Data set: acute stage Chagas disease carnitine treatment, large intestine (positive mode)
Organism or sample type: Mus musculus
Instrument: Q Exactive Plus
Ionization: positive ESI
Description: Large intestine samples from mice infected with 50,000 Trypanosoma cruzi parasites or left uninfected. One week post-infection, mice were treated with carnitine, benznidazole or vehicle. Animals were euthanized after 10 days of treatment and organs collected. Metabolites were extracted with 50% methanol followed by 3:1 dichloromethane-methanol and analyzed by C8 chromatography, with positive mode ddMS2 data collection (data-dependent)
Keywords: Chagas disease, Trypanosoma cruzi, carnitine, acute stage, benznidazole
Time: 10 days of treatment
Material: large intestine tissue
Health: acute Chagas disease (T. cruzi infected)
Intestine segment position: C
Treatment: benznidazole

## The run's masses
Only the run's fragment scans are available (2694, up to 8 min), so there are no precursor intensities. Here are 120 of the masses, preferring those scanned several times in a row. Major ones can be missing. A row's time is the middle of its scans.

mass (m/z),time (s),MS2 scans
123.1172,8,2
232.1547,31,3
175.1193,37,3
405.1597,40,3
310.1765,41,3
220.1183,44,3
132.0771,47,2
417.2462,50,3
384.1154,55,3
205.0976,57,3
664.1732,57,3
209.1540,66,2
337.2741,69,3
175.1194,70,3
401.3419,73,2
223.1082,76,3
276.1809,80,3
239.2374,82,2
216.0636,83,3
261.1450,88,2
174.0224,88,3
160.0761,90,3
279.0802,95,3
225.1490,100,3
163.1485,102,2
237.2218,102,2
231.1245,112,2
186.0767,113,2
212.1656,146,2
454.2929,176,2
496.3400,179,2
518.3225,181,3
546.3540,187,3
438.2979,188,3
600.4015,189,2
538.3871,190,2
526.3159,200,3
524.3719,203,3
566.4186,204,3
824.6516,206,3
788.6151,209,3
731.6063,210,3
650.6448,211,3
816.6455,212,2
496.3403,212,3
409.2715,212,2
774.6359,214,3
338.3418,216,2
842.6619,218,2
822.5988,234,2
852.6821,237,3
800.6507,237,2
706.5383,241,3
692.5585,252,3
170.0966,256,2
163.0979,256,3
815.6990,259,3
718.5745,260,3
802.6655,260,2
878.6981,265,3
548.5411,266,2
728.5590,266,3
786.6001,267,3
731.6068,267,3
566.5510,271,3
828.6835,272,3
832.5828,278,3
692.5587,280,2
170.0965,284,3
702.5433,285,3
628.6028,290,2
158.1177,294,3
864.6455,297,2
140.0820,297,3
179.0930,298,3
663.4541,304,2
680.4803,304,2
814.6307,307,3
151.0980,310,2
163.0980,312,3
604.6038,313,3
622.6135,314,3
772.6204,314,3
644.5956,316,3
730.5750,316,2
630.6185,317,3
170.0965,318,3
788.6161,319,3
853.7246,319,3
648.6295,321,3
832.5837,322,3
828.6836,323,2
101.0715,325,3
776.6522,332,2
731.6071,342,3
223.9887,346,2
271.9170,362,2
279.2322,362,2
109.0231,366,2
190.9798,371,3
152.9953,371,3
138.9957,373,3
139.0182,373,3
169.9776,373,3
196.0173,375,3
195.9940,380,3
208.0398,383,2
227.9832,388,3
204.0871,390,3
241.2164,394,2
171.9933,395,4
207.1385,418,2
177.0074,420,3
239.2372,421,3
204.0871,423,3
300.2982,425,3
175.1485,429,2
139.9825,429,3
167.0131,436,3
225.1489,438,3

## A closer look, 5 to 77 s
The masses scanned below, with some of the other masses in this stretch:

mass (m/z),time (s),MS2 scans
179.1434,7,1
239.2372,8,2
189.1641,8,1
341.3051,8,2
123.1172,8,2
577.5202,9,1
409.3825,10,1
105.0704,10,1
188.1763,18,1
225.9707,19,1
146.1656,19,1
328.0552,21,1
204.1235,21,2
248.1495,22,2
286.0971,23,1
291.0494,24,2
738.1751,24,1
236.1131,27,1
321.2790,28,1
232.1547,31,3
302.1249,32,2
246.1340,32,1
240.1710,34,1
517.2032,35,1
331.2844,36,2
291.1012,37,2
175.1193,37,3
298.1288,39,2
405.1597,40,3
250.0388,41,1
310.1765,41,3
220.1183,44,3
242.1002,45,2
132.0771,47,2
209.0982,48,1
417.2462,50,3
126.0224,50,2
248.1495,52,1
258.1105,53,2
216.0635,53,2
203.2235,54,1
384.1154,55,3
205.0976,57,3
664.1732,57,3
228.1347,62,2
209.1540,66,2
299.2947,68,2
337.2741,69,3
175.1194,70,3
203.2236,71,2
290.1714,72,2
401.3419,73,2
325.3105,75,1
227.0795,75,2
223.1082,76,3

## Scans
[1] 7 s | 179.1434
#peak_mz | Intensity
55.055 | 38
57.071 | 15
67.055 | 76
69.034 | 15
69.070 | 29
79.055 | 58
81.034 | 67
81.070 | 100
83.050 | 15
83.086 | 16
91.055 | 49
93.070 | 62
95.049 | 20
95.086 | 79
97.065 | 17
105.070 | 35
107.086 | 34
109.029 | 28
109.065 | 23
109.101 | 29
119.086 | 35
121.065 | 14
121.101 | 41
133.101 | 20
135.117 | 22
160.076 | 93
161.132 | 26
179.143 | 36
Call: The ion is C12H19O+. Estimated probability 1.00.
Fragment ions: 55.055: C4H7+ (C8H12O lost); 57.071: C4H9+ (C8H10O lost); 67.055: C5H7+ (C7H12O lost); 69.034: C4H5O+ (C8H14 lost); 69.070: C5H9+ (C7H10O lost); 79.055: C6H7+ (C6H12O lost); 81.034: C5H5O+ (C7H14 lost); 81.070: C6H9+ (C6H10O lost); 83.050: C5H7O+ (C7H12 lost); 83.086: C6H11+ (C6H8O lost); 91.055: C7H7+ (C5H12O lost); 93.070: C7H9+ (C5H10O lost); 95.049: C6H7O+ (C6H12 lost); 95.086: C7H11+ (C5H8O lost); 97.065: C6H9O+ (C6H10 lost); 105.070: C8H9+ (C4H10O lost); 107.086: C8H11+ (C4H8O lost); 109.065: C7H9O+ (C5H10 lost); 109.101: C8H13+ (C4H6O lost); 119.086: C9H11+ (C3H8O lost); 121.065: C8H9O+ (C4H10 lost); 121.101: C9H13+ (C3H6O lost); 133.101: C10H13+ (C2H6O lost); 135.117: C10H15+ (C2H4O lost); 161.132: C12H17+ (H2O lost); 179.143: C12H19O+ precursor

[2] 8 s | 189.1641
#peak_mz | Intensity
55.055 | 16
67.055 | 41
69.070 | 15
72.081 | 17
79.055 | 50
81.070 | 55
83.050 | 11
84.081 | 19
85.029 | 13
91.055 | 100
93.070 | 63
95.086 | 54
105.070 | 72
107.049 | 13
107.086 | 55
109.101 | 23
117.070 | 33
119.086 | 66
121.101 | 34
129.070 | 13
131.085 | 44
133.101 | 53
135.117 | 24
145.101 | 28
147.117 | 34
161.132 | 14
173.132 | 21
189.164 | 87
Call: The ion is best explained as C14H21+.
Fragment ions: 55.055: C4H7+ (C10H14 lost); 67.055: C5H7+ (C9H14 lost); 69.070: C5H9+ (C9H12 lost); 79.055: C6H7+ (C8H14 lost); 81.070: C6H9+ (C8H12 lost); 91.055: C7H7+ (C7H14 lost); 93.070: C7H9+ (C7H12 lost); 95.086: C7H11+ (C7H10 lost); 105.070: C8H9+ (C6H12 lost); 107.086: C8H11+ (C6H10 lost); 109.101: C8H13+ (C6H8 lost); 117.070: C9H9+ (C5H12 lost); 119.086: C9H11+ (C5H10 lost); 121.101: C9H13+ (C5H8 lost); 131.085: C10H11+ (C4H10 lost); 133.101: C10H13+ (C4H8 lost); 135.117: C10H15+ (C4H6 lost); 145.101: C11H13+ (C3H8 lost); 147.117: C11H15+ (C3H6 lost); 161.132: C12H17+ (C2H4 lost); 173.132: C13H17+ (CH4 lost); 189.164: C14H21+ precursor

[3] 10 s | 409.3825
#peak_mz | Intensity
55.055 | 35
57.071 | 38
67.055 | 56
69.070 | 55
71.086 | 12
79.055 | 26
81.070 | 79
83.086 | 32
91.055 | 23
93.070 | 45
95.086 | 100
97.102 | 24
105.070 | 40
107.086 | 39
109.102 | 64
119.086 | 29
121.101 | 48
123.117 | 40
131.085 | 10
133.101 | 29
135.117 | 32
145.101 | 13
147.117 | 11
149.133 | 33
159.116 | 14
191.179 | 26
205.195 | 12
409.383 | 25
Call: The ion is C30H49+. Estimated probability 1.00.
Fragment ions: 55.055: C4H7+; 57.071: C4H9+; 67.055: C5H7+; 69.070: C5H9+; 71.086: C5H11+; 79.055: C6H7+; 81.070: C6H9+; 83.086: C6H11+; 91.055: C7H7+; 93.070: C7H9+; 95.086: C7H11+; 97.102: C7H13+; 105.070: C8H9+; 107.086: C8H11+; 109.102: C8H13+; 119.086: C9H11+; 121.101: C9H13+; 123.117: C9H15+; 131.085: C10H11+; 133.101: C10H13+; 135.117: C10H15+; 145.101: C11H13+; 147.117: C11H15+; 149.133: C11H17+; 159.116: C12H15+; 191.179: C14H23+; 205.195: C15H25+; 409.383: C30H49+ precursor

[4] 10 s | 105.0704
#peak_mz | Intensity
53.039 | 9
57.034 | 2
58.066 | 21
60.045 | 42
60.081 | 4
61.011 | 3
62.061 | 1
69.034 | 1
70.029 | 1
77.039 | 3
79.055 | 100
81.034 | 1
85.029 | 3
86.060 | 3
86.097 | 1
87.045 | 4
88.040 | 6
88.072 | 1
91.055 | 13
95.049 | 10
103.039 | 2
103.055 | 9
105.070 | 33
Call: The ion is C8H9+. May be an in-source fragment. Estimated probability 0.92.
Fragment ions: 53.039: C4H5+ (C4H4 lost); 79.055: C6H7+ (C2H2 lost); 91.055: C7H7+ (CH2 lost); 105.070: C8H9+ precursor

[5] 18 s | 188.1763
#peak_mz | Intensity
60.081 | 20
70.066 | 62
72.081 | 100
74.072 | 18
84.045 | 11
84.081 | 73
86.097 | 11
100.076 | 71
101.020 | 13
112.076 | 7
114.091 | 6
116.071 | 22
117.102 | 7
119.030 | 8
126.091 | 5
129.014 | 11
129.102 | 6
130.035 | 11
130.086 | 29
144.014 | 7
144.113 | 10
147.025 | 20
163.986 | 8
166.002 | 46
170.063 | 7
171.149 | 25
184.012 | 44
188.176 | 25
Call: Ion C9H22N3O+, likely [M+H]+ of C9H21N3O; structure open. Estimated probability 0.92.
Fragment ions: 60.081: C3H10N+ (C6H12N2O lost); 70.066: C4H8N+ (C5H14N2O lost); 72.081: C4H10N+ (C5H12N2O lost); 84.045: C4H6NO+; 84.081: C5H10N+ (C4H12N2O lost); 86.097: C5H12N+ (C4H10N2O lost); 100.076: C5H10NO+ (C4H12N2 lost); 114.091: C6H12NO+ (C3H10N2 lost); 117.102: C5H13N2O+ (C4H9N lost); 129.102: C6H13N2O+ (C3H9N lost); 144.113: C6H14N3O+ (C3H8 lost); 171.149: C9H19N2O+ (NH3 lost); 188.176: C9H22N3O+ precursor
Chance of each structure for C9H21N3O [M+H]+: N1-Acetylspermidine, CC(=O)NCCCNCCCCN: 19%; not listed: 81%

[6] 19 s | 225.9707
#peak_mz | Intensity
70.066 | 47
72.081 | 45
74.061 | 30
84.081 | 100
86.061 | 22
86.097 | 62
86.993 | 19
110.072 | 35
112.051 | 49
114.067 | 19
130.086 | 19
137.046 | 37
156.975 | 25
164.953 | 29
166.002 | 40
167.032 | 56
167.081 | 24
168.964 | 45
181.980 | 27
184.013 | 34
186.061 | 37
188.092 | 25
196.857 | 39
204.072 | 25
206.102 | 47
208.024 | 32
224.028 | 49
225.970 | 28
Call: No annotation.

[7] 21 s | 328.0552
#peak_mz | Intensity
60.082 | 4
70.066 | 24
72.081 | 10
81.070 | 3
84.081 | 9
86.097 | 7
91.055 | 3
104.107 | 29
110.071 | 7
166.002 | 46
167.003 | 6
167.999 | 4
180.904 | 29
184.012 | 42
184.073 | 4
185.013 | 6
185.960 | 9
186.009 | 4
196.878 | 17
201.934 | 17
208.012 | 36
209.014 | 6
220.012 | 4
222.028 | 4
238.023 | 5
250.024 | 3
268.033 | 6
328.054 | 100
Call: Mass differences fit C6H10O5 to 166.002. Low-mass fragments fit 110.071 C5H8N3+, 104.107 C5H14NO+, 91.055 C7H7+, 86.097 C5H12N+, 84.081 C5H10N+, 81.070 C6H9+, 72.081 C4H10N+, 70.066 C4H8N+, 60.082 C3H10N+.

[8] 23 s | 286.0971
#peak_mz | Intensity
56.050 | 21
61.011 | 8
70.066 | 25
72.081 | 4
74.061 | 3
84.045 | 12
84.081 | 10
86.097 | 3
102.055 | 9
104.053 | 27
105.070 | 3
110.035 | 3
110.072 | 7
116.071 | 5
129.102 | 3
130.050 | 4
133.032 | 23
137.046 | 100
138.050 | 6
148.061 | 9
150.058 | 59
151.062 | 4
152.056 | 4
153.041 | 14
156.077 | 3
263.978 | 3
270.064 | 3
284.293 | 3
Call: Tentative formulas, best first: C10H16N5O3S+ 0.33. Low-mass fragments fit 116.071 C5H10NO2+, 110.072 C5H8N3+, 102.055 C4H8NO2+, 84.081 C5H10N+, 84.045 C4H6NO+, 70.066 C4H8N+, 56.050 C3H6N+.

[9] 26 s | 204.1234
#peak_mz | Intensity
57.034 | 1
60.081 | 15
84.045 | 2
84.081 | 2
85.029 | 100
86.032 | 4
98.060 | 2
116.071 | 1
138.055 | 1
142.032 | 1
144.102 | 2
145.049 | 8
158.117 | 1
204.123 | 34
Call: [M]+ of Acetylcarnitine (C9H18NO4); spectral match. CC(=O)OC(CC(=O)O)C[N+](C)(C)C.
Fragment ions: 60.081: C3H10N+ protonated trimethylamine; 85.029: C4H5O2+ acylcarnitine marker; 144.102: C7H14NO2+ (C2H4O2 lost); 145.049: C6H9O4+ (C3H9N lost); 204.123: C9H18NO4+ precursor

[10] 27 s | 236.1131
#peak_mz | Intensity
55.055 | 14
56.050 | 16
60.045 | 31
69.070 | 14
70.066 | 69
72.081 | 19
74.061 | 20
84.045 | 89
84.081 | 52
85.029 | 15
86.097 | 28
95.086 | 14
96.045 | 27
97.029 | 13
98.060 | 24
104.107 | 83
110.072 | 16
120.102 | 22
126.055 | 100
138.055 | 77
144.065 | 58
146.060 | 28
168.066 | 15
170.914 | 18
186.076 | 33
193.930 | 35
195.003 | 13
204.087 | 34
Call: [M+H]+ of C9H17NO6; a weak lead is Methyl 2-acetamido-2-deoxy-glucopyranoside, COC1OC(CO)C(O)C(O)C1NC(C)=O or something close to it. Estimated probability 0.66.
Fragment ions: 55.055: C4H7+ (C5H11NO6 lost); 56.050: C3H6N+ (C6H12O6 lost); 60.045: C2H6NO+ (C7H12O5 lost); 69.070: C5H9+ (C4H9NO6 lost); 70.066: C4H8N+ (C5H10O6 lost); 72.081: C4H10N+ (C5H8O6 lost); 74.061: C3H8NO+ (C6H10O5 lost); 84.045: C4H6NO+ (C5H12O5 lost); 84.081: C5H10N+ (C4H8O6 lost); 85.029: C4H5O2+ (C5H13NO4 lost); 86.097: C5H12N+ (C4H6O6 lost); 95.086: C7H11+ (C2H7NO6 lost); 96.045: C5H6NO+; 97.029: C5H5O2+; 98.060: C5H8NO+ (C4H10O5 lost); 104.107: C5H14NO+ (C4H4O5 lost); 120.102: C5H14NO2+ (C4H4O4 lost); 126.055: C6H8NO2+; 138.055: C7H8NO2+; 144.065: C6H10NO3+ (C3H8O3 lost); 146.060: C9H8NO+; 168.066: C8H10NO3+; 186.076: C8H12NO4+; 204.087: C8H14NO5+ (CH4O lost)
Chance of each structure for C9H17NO6 [M+H]+: Methyl 2-acetamido-2-deoxy-glucopyranoside, COC1OC(CO)C(O)C(O)C1NC(C)=O: 20%; COC1C(O)C(CO)OC(O)C1NC(C)=O: 3%; not listed: 77%

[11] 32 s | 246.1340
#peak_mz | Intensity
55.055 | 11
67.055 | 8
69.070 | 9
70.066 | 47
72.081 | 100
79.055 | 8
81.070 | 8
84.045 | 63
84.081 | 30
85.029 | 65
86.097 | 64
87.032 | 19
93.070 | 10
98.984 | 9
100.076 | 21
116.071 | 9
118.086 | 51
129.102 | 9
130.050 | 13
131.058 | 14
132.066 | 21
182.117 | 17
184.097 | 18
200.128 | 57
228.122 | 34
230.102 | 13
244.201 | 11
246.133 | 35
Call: Level 3: CAR 4:1;O | C11H19NO5 | [M+H]+.
Fragment ions: 55.055: C4H7+ (C7H13NO5 lost); 67.055: C5H7+ (C6H13NO5 lost); 69.070: C5H9+ (C6H11NO5 lost); 70.066: C4H8N+ (C7H12O5 lost); 72.081: C4H10N+ (C7H10O5 lost); 79.055: C6H7+ (C5H13NO5 lost); 81.070: C6H9+ (C5H11NO5 lost); 84.045: C4H6NO+ (C7H14O4 lost); 84.081: C5H10N+ (C6H10O5 lost); 85.029: C4H5O2+ (C7H15NO3 lost); 86.097: C5H12N+ (C6H8O5 lost); 93.070: C7H9+ (C4H11NO5 lost); 100.076: C5H10NO+ (C6H10O4 lost); 116.071: C5H10NO2+ (C6H10O3 lost); 118.086: C5H12NO2+ (C6H8O3 lost); 130.050: C5H8NO3+ (C6H12O2 lost); 132.066: C5H10NO3+ (C6H10O2 lost); 182.117: C10H16NO2+ (CH2O2 + H2O lost); 184.097: C9H14NO3+ (C2H6O2 lost); 200.128: C10H18NO3+ (CH2O2 lost); 246.133: C11H20NO5+ precursor

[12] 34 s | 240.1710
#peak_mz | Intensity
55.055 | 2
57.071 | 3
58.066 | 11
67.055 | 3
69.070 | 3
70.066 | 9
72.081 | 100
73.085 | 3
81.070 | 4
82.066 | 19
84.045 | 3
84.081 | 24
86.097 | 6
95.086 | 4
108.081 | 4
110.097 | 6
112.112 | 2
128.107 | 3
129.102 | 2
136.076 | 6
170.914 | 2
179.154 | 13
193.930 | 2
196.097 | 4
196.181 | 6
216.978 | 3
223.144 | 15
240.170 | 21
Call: The ion is C12H22N3O2+. Estimated probability 0.96.
Fragment ions: 58.066: C3H8N+ (C9H14N2O2 lost); 70.066: C4H8N+ (C8H14N2O2 lost); 72.081: C4H10N+ (C8H12N2O2 lost); 81.070: C6H9+ (C6H13N3O2 lost); 82.066: C5H8N+ (C7H14N2O2 lost); 84.081: C5H10N+ (C7H12N2O2 lost); 86.097: C5H12N+ (C7H10N2O2 lost); 110.097: C7H12N+ (C5H10N2O2 lost); 136.076: C8H10NO+ (C4H12N2O lost); 179.154: C11H19N2+ (CH3NO2 lost); 196.181: C11H22N3+ (CO2 lost); 223.144: C12H19N2O2+ (NH3 lost); 240.170: C12H22N3O2+ precursor

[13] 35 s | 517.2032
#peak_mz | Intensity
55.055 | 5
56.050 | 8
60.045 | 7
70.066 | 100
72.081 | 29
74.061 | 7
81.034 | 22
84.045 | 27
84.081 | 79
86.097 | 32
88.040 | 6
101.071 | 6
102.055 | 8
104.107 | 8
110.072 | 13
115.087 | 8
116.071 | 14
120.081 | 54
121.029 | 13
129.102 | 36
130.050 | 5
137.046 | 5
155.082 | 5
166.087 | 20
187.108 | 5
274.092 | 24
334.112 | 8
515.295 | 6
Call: Tentative formulas, best first: C22H33N2O12+ 0.74. If C22H33N2O12+: peaks explained: 274.092 C11H16NO7+, 187.108 C8H15N2O3+, 166.087 C9H12NO2+, 155.082 C7H11N2O2+, 130.050 C5H8NO3+, 129.102 C6H13N2O+, 121.029 C7H5O2+, 120.081 C8H10N+, 116.071 C5H10NO2+, 115.087 C5H11N2O+, 104.107 C5H14NO+, 102.055 C4H8NO2+, 101.071 C4H9N2O+, 88.040 C3H6NO2+, 86.097 C5H12N+, 84.081 C5H10N+, 84.045 C4H6NO+, 81.034 C5H5O+, 74.061 C3H8NO+, 72.081 C4H10N+, 70.066 C4H8N+, 60.045 C2H6NO+, 56.050 C3H6N+, 55.055 C4H7+.

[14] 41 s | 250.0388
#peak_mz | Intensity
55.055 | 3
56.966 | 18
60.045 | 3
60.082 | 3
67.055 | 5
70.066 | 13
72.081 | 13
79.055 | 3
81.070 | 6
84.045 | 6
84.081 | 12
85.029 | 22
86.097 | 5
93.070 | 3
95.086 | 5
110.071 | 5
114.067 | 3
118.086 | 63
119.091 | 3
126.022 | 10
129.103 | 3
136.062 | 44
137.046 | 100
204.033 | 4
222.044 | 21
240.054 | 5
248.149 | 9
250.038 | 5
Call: Mass differences fit CO to 222.044. Low-mass fragments fit 85.029 C4H5O2+, 84.081 C5H10N+, 84.045 C4H6NO+, 81.070 C6H9+, 72.081 C4H10N+, 70.066 C4H8N+, 67.055 C5H7+.

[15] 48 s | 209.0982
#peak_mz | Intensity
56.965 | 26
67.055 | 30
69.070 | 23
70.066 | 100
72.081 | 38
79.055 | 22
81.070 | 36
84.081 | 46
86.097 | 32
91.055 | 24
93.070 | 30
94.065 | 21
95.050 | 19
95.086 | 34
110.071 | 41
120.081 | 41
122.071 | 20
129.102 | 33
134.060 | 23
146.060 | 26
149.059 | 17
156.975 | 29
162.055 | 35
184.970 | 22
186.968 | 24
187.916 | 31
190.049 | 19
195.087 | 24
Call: Low-mass fragments fit 95.086 C7H11+, 95.050 C6H7O+, 93.070 C7H9+, 91.055 C7H7+, 81.070 C6H9+, 79.055 C6H7+, 69.070 C5H9+, 67.055 C5H7+.

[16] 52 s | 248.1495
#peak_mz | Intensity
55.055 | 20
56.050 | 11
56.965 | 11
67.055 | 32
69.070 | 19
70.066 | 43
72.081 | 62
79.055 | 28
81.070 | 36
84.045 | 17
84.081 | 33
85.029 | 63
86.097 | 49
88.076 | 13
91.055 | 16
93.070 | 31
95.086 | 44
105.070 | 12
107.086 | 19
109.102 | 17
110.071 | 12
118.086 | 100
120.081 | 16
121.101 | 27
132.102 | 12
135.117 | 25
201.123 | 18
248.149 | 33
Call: Tentative composition C11H22NO5+. Estimated probability 0.88.
Fragment ions: 55.055: C4H7+ (C7H15NO5 lost); 56.050: C3H6N+ (C8H16O5 lost); 67.055: C5H7+ (C6H15NO5 lost); 69.070: C5H9+ (C6H13NO5 lost); 70.066: C4H8N+ (C7H14O5 lost); 72.081: C4H10N+ (C7H12O5 lost); 79.055: C6H7+; 81.070: C6H9+ (C5H13NO5 lost); 84.045: C4H6NO+ (C7H16O4 lost); 84.081: C5H10N+ (C6H12O5 lost); 85.029: C4H5O2+ (C7H17NO3 lost); 86.097: C5H12N+ (C6H10O5 lost); 88.076: C4H10NO+ (C7H12O4 lost); 91.055: C7H7+; 93.070: C7H9+; 95.086: C7H11+ (C4H11NO5 lost); 105.070: C8H9+; 107.086: C8H11+; 109.102: C8H13+ (C3H9NO5 lost); 118.086: C5H12NO2+ (C6H10O3 lost); 120.081: C8H10N+; 121.101: C9H13+; 132.102: C6H14NO2+ (C5H8O3 lost); 135.117: C10H15+; 248.149: C11H22NO5+ precursor

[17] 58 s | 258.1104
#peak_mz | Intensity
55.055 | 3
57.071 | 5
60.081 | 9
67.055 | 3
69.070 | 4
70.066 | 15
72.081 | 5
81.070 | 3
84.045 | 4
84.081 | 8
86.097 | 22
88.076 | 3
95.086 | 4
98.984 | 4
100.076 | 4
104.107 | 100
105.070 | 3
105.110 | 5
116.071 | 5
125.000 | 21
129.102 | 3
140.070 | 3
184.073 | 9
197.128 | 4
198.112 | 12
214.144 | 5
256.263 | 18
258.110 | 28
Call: Formula only (level 4): C10H21NO4, [M+K]+.
Fragment ions: 57.071: C4H9+; 60.081: C3H10N+ (C7H11KO4 lost); 70.066: C4H8N+ (C6H13KO4 lost); 72.081: C4H10N+ (C6H11KO4 lost); 84.045: C4H6NO+; 84.081: C5H10N+ (C5H11KO4 lost); 86.097: C5H12N+ (C5H9KO4 lost); 104.107: C5H14NO+ (C5H7KO3 lost); 116.071: C5H10NO2+ (C5H11KO2 lost); 125.000: C4H6KO2+ (C6H15NO2 lost); 258.110: C10H21KNO4+ precursor

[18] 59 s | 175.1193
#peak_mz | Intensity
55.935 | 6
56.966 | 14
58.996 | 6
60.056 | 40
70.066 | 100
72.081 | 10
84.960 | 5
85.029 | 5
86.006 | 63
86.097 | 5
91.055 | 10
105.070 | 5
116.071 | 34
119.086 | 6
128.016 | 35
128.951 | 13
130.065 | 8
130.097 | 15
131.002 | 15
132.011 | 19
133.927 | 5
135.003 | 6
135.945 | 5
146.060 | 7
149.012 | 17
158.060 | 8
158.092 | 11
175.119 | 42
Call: The ion is C6H15N4O2+. May be an in-source fragment. Estimated probability 1.00.
Fragment ions: 70.066: C4H8N+ (C2H7N3O2 lost); 72.081: C4H10N+ (C2H5N3O2 lost); 85.029: C4H5O2+ (C2H10N4 lost); 86.097: C5H12N+ (CH3N3O2 lost); 116.071: C5H10NO2+ (CH5N3 lost); 130.097: C5H12N3O+ (CH3NO lost); 158.092: C6H12N3O2+ (NH3 lost); 175.119: C6H15N4O2+ precursor

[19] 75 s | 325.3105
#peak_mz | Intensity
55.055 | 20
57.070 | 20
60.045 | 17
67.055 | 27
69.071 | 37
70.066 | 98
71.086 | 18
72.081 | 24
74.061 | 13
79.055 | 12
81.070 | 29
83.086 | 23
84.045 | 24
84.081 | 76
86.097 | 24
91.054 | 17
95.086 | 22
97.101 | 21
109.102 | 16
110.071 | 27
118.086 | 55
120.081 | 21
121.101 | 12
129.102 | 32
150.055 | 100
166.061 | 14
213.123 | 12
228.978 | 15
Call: Low-mass fragments fit 121.101 C9H13+, 120.081 C8H10N+, 118.086 C5H12NO2+, 110.071 C5H8N3+, 109.102 C8H13+, 97.101 C7H13+, 95.086 C7H11+, 91.054 C7H7+, 86.097 C5H12N+, 84.081 C5H10N+, 84.045 C4H6NO+, 83.086 C6H11+, 81.070 C6H9+, 79.055 C6H7+, 74.061 C3H8NO+, 72.081 C4H10N+, 71.086 C5H11+, 70.066 C4H8N+, 69.071 C5H9+, 67.055 C5H7+, 60.045 C2H6NO+, 57.070 C4H9+, 55.055 C4H7+.

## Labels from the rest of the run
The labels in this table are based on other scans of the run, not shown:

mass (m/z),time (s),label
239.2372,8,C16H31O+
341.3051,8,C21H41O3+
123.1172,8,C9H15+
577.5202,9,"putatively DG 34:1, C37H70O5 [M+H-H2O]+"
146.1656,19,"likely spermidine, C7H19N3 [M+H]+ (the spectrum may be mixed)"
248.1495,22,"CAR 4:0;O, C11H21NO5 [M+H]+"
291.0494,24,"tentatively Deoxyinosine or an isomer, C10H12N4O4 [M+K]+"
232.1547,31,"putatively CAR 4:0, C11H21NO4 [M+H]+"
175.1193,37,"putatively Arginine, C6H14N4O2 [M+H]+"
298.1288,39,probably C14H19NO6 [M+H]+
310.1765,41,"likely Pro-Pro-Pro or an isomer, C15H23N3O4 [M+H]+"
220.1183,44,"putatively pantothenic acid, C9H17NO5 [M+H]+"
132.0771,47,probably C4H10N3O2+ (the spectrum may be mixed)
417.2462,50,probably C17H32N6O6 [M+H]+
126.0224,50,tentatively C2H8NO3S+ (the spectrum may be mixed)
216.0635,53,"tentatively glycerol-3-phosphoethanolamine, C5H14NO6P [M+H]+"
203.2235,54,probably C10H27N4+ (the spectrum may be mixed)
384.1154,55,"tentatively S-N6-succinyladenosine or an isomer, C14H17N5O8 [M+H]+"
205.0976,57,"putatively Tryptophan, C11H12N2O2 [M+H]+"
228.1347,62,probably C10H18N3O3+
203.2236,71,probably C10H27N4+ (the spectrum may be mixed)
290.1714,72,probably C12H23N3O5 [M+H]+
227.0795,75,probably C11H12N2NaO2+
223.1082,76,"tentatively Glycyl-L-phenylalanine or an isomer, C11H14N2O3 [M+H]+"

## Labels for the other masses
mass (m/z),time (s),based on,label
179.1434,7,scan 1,C12H19O+
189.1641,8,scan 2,C14H21+
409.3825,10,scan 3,C30H49+
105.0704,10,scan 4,probably C8H9+
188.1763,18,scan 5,probably C9H21N3O [M+H]+
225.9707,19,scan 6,unknown
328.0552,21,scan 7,unknown
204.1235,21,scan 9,"putatively Acetylcarnitine, C9H18NO4 [M]+"
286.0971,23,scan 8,unknown
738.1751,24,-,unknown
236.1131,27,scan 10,"tentatively Methyl 2-acetamido-2-deoxy-glucopyranoside or an isomer, C9H17NO6 [M+H]+"
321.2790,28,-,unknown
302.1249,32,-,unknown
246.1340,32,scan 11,"CAR 4:1;O, C11H19NO5 [M+H]+"
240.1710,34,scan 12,C12H22N3O2+
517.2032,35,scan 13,unknown
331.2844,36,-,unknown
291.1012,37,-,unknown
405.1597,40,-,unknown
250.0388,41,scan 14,unknown
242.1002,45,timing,probably [M+Na]+ of the molecule that gives 220.1183 (putatively pantothenic acid)
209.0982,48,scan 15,unknown
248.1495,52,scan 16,tentatively C11H22NO5+
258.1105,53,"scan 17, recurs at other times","probably C10H21NO4 [M+K]+ (perhaps background, or a peak's tail)"
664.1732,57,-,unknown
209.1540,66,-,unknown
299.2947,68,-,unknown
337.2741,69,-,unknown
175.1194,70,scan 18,C6H15N4O2+
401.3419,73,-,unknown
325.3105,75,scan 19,unknown

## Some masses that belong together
- At 44 s, 2 masses probably come from one molecule, putatively pantothenic acid (C9H17NO5): 220.1183 [M+H]+ and 242.1002 [M+Na]+.